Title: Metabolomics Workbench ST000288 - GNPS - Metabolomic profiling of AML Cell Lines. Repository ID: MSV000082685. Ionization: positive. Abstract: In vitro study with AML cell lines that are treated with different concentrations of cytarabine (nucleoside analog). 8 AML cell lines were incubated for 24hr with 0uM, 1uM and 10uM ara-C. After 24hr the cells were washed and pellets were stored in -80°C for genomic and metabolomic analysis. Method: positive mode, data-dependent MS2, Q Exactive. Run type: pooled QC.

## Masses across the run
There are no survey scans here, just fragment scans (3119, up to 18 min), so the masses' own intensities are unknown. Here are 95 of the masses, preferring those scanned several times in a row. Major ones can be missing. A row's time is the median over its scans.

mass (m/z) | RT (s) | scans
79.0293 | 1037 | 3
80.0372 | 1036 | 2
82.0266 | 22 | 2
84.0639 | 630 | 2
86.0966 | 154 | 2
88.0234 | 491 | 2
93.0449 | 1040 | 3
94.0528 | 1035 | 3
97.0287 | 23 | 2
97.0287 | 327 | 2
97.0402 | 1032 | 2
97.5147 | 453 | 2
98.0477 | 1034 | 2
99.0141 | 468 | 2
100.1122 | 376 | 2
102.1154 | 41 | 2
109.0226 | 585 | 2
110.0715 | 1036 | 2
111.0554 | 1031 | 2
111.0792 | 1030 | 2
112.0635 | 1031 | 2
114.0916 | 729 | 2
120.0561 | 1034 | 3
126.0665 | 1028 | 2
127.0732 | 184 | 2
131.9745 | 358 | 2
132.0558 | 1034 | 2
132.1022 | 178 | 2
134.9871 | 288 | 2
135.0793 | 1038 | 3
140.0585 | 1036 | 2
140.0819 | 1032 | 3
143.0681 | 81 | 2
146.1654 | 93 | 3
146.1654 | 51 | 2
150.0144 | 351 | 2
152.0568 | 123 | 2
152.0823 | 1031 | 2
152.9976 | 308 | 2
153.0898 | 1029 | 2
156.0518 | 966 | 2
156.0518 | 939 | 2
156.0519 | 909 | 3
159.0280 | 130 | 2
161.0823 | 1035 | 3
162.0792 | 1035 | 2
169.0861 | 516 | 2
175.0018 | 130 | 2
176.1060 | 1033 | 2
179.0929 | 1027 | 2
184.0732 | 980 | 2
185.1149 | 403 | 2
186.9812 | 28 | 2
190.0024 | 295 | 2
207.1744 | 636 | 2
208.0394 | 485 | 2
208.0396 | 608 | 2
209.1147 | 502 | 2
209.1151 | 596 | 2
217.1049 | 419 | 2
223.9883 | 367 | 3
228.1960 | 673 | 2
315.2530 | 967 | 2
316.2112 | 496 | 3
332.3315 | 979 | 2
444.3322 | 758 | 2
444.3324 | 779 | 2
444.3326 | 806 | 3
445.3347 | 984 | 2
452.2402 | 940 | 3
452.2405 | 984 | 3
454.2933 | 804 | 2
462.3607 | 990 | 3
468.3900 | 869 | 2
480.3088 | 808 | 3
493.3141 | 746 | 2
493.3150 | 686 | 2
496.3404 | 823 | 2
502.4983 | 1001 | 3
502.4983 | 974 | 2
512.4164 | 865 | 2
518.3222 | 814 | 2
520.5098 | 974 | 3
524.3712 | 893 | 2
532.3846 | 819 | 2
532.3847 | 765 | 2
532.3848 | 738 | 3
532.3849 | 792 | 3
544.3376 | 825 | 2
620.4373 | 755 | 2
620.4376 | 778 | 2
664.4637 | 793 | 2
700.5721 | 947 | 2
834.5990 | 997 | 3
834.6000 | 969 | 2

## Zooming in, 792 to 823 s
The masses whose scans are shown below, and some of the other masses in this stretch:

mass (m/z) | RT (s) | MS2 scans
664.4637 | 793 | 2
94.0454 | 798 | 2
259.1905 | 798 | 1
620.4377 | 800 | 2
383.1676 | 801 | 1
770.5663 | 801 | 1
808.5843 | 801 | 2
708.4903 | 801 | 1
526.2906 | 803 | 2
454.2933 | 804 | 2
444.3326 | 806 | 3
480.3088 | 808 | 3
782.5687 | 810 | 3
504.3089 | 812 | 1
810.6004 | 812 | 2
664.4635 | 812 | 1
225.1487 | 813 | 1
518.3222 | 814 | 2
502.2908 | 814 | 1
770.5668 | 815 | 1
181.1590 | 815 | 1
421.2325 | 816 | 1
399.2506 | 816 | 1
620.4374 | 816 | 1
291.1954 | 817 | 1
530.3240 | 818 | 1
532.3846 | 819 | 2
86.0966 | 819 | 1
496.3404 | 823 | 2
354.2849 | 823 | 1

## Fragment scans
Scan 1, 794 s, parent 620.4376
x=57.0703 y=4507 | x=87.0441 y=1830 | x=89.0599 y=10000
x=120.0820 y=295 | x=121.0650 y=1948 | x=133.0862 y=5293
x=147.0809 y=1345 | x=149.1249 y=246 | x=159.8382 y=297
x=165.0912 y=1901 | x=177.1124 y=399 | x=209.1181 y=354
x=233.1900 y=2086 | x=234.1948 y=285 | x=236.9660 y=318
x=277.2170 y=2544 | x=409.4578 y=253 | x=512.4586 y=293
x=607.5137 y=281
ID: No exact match. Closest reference: Nonoxynol-9, CCCCCCCCCc1ccc(OCCOCCOCCOCCOCCOCCOCCOCCOCCO)cc1 ([M+NH4]+ 634.4525), shifted by -14.0157 (-CH2). 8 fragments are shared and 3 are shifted. Ion C32H62NO10+, neutral C32H58O10. Probably one CH2 fewer (demethylated form or lower homolog); the site is not known. The scaffold is a hypothesis.

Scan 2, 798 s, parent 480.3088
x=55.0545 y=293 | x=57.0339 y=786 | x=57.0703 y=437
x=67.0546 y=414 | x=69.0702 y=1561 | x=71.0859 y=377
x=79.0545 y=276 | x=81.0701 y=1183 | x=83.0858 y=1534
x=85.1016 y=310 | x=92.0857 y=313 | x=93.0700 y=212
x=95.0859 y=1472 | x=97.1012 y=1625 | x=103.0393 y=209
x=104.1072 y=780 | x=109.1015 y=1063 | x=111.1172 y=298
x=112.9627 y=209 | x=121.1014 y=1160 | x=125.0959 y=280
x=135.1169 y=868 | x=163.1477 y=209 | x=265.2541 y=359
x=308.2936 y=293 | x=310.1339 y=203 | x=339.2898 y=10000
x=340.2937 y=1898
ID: Fragments: 339.2898 C21H39O3+, 97.1012 C7H13+, 83.0858 C6H11+, 69.0702 C5H9+. Fragments are those of a lysophosphatidylethanolamine. Mass fits LPE 18:1, C23H46NO7P, as [M+H]+.

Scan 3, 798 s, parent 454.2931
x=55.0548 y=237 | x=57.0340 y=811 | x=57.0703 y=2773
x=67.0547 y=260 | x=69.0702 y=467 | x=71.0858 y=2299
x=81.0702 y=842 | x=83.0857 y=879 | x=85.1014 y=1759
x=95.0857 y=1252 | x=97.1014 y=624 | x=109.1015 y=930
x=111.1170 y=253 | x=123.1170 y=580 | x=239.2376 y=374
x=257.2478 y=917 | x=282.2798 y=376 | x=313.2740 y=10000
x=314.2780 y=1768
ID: LPE 16:0, C21H44NO7P, [M+H]+; lysophosphatidylethanolamine by its class-specific fragments.

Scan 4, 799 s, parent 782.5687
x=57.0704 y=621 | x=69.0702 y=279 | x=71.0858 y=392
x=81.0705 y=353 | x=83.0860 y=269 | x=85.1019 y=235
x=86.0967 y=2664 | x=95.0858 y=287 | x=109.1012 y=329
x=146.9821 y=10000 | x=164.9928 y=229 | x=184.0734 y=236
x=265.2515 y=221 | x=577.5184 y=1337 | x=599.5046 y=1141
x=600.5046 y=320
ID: [M+Na]+ of PC 34:1, C42H82NO8P.

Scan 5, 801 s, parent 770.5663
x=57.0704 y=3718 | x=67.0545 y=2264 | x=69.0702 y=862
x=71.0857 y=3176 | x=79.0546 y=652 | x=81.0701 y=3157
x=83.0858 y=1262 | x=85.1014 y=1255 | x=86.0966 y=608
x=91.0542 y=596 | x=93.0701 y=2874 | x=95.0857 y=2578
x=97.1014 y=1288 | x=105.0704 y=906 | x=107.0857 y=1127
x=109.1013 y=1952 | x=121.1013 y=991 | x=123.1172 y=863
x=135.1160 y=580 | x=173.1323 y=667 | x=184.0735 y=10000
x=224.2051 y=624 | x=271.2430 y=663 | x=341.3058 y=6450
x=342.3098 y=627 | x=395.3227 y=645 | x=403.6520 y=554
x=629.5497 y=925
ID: Assigned ions: 341.3058 C21H41O3+, 184.0735 C5H15NO4P+, 93.0701 C7H9+, 81.0701 C6H9+, 71.0857 C5H11+, 57.0704 C4H9+. The ion is C43H81NO8P+. Likely class: Glycerophospholipids.

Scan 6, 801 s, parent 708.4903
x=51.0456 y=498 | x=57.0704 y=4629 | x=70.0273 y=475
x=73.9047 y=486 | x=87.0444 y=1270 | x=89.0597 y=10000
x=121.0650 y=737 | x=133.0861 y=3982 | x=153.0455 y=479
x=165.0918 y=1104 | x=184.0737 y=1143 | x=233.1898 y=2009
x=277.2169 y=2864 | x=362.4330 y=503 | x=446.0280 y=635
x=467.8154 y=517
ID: Tentatively Octoxynol-11, CC(C)(C)CC(C)(C)c1ccc(OCCOCCOCCOCCOCCOCCOCCOCCOCCOCCOCCO)cc1 (C36H66O12, [M+NH4]+).
Possible structures for C36H66O12 [M+NH4]+ (probability): Octoxynol-11, CC(C)(C)CC(C)(C)c1ccc(OCCOCCOCCOCCOCCOCCOCCOCCOCCOCCOCCO)cc1, p=0.63 | CCCCCCCCc1ccc(OCCOCCOCCOCCOCCOCCOCCOCCOCCOCCOCCO)cc1, p=0.05 | other, p=0.32

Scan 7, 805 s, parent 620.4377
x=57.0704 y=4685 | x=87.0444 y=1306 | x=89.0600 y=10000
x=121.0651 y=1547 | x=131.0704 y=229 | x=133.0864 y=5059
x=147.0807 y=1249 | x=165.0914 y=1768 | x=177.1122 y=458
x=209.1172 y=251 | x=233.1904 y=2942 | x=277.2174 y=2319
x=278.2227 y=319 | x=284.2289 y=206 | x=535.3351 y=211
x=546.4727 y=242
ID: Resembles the [M+NH4]+ spectrum of Nonoxynol-9 (CCCCCCCCCc1ccc(OCCOCCOCCOCCOCCOCCOCCOCCOCCO)cc1, m/z 634.4525); the precursor differs by -CH2. 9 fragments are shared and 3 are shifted. Formula C32H58O10, [M+NH4]+. Most simply one CH2 fewer (demethylated form or lower homolog), position undetermined. Treat the relationship as a lead only.

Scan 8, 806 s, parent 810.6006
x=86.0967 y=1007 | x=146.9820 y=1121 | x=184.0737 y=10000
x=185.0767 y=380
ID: Fragments: 184.0737 C5H15NO4P+, 86.0967 C5H12N+. C46H85NO8P+; most likely C46H84NO8P as [M+H]+. No structure assigned. Likely class: Glycerophospholipids.

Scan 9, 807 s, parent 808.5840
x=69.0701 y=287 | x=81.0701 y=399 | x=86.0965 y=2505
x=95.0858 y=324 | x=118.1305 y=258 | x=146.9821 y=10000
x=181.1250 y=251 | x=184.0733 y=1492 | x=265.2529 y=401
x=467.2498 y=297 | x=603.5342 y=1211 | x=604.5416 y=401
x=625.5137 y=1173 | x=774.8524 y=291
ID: Assigned ions: 146.9821 C2H5NaO4P+, 86.0965 C5H12N+. C44H84NNaO8P+; most likely C44H84NO8P as [M+Na]+. No structure assigned. Likely class: Glycerophospholipids.

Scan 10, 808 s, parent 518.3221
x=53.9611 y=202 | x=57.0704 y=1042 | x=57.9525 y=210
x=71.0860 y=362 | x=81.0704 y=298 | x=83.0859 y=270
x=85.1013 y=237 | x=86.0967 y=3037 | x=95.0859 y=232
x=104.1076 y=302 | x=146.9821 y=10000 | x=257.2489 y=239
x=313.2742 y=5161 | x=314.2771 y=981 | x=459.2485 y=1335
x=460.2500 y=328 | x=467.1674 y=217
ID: Peaks explained: 459.2485 C21H41NaO7P+, 313.2742 C19H37O3+, 146.9821 C2H5NaO4P+, 86.0967 C5H12N+, 57.0704 C4H9+. Probably LPC 16:0, C24H50NO7P, as [M+Na]+.

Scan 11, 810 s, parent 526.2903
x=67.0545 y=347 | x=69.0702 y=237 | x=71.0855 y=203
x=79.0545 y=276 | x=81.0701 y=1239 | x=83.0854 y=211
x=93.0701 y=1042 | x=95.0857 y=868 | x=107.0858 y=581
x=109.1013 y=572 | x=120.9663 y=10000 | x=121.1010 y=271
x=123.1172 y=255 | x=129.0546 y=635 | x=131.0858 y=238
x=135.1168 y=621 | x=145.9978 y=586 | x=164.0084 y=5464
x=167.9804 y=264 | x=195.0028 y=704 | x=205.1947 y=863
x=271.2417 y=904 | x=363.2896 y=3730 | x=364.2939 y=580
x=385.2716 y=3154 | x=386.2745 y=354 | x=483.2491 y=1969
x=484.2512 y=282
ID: The ion is C25H46NNaO7P+. Likely class: Glycerophospholipids.

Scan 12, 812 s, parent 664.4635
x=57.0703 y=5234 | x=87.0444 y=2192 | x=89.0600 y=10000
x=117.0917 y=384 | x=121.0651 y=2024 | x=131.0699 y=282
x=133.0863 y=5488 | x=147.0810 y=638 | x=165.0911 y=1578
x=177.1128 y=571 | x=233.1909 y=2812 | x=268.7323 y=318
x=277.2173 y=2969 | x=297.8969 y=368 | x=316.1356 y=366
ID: Assigned product ions: 133.0863 C6H13O3+, 89.0600 C4H9O2+. C34H66NO11+; most likely C34H62O11 as [M+NH4]+. No structure assigned.
Possible structures for C34H62O11 [M+NH4]+ (probability): Oxtoxynol-10, CC(C)(C)CC(C)(C)c1ccc(OCCOCCOCCOCCOCCOCCOCCOCCOCCOCCO)cc1, p=0.48 | CCCCCCCCc1ccc(OCCOCCOCCOCCOCCOCCOCCOCCOCCOCCO)cc1, p=0.10 | other, p=0.42

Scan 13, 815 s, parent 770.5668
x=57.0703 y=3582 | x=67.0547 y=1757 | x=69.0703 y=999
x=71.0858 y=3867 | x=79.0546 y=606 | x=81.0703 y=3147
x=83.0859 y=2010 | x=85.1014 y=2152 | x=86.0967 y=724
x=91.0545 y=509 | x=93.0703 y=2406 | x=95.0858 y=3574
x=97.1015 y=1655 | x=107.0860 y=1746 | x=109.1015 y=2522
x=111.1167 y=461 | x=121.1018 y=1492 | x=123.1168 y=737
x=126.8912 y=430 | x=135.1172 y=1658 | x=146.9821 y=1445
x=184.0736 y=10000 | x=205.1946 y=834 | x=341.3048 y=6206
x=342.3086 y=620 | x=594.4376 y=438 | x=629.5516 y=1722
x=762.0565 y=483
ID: The ion is C43H81NO8P+. Likely class: Glycerophospholipids.

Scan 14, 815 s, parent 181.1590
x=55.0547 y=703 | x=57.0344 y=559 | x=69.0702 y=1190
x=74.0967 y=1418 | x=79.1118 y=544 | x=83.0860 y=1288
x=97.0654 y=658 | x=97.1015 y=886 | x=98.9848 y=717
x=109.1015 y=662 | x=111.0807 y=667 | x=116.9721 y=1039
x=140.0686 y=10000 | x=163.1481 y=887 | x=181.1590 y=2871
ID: The ion is C12H21O+. Much of the strong signal is not assigned to this ion.

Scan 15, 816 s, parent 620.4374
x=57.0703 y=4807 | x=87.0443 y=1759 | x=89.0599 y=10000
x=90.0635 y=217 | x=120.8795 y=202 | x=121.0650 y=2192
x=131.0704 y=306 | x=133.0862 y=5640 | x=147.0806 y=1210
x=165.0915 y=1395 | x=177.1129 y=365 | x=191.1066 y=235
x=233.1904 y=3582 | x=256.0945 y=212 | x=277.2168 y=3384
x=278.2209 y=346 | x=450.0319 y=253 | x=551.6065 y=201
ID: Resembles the [M+NH4]+ spectrum of Nonoxynol-9 (CCCCCCCCCc1ccc(OCCOCCOCCOCCOCCOCCOCCOCCOCCO)cc1, m/z 634.4525); the precursor differs by -CH2. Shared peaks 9, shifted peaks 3. So [M+NH4]+ of C32H58O10. Suggests one CH2 fewer (demethylated form or lower homolog). The link is tentative.

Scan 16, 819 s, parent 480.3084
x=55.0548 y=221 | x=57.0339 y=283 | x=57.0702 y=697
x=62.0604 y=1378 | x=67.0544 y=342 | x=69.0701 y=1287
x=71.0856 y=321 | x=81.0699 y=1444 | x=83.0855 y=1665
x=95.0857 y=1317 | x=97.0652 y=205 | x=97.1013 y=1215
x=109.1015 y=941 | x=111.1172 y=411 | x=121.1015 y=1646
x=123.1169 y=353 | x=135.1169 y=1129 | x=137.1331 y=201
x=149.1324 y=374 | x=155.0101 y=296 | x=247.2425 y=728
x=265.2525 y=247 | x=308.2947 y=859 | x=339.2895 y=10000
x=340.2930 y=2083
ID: [M+H]+ of LPE 18:1, C23H46NO7P (rule-based lipid annotation).

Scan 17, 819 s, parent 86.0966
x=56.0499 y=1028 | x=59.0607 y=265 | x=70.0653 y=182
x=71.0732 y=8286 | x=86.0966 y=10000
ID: Tentative composition C5H12N+. May be an in-source fragment.

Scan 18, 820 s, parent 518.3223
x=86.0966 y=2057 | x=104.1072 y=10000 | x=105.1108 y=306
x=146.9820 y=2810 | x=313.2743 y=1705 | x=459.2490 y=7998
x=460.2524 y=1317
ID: Losses: C3H9N (trimethylamine) to 459.2490. Diagnostic: 104.1072 choline. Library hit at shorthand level: LPC 16:0 | C24H50NO7P | [M+Na]+. Belongs to lysophosphatidylcholine.

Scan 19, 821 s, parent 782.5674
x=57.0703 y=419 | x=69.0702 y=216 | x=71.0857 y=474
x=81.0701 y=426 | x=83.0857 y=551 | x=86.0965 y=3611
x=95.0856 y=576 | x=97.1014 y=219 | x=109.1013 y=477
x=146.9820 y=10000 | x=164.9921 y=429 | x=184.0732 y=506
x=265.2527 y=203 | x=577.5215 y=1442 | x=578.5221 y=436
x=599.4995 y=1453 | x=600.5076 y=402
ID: Peaks explained: 146.9820 C2H5NaO4P+, 86.0965 C5H12N+. [M+Na]+ of PC 34:1, C42H82NO8P.

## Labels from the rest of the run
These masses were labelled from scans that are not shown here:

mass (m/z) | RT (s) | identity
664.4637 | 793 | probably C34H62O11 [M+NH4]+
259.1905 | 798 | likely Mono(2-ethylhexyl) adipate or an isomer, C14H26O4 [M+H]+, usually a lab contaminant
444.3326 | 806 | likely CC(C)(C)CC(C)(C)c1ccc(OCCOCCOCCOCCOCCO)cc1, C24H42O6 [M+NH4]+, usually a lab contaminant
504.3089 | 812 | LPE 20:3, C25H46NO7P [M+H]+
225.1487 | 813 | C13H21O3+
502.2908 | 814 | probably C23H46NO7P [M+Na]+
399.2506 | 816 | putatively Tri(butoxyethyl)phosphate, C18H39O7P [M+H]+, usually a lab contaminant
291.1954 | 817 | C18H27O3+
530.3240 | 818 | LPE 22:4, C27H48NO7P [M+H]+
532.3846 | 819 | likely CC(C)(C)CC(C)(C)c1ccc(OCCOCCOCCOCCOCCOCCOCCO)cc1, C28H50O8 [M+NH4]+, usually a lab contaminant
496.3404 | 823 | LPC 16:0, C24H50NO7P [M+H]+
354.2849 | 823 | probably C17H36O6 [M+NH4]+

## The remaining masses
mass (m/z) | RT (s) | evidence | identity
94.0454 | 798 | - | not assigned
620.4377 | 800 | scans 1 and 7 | probably C32H58O10 [M+NH4]+
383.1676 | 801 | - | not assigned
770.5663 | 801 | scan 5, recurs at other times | C43H81NO8P+ (perhaps background, or a peak's tail)
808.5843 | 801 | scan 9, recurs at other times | probably C44H84NO8P [M+Na]+ (perhaps background, or a peak's tail)
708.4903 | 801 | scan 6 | tentatively Octoxynol-11, C36H66O12 [M+NH4]+, usually a lab contaminant
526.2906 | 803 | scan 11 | C25H46NNaO7P+
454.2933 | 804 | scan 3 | LPE 16:0, C21H44NO7P [M+H]+
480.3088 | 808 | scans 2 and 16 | LPE 18:1, C23H46NO7P [M+H]+
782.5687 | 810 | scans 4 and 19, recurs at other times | PC 34:1, C42H82NO8P [M+Na]+ (perhaps background, or a peak's tail)
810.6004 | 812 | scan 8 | probably C46H84NO8P [M+H]+
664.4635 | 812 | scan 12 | probably C34H62O11 [M+NH4]+
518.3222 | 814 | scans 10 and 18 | likely LPC 16:0, C24H50NO7P [M+Na]+
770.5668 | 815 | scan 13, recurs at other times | C43H81NO8P+ (perhaps background, or a peak's tail)
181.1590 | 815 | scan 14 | probably C12H21O+ (the spectrum may be mixed)
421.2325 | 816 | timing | probably [M+Na]+ of the molecule that gives 399.2506 (putatively Tri(butoxyethyl)phosphate), usually a lab contaminant
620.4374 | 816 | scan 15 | probably C32H58O10 [M+NH4]+
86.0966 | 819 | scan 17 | tentatively C5H12N+

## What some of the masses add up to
- At 816 s, 2 masses probably come from one molecule, putatively Tri(butoxyethyl)phosphate (C18H39O7P), usually a lab contaminant: 399.2506 [M+H]+ and 421.2325 [M+Na]+.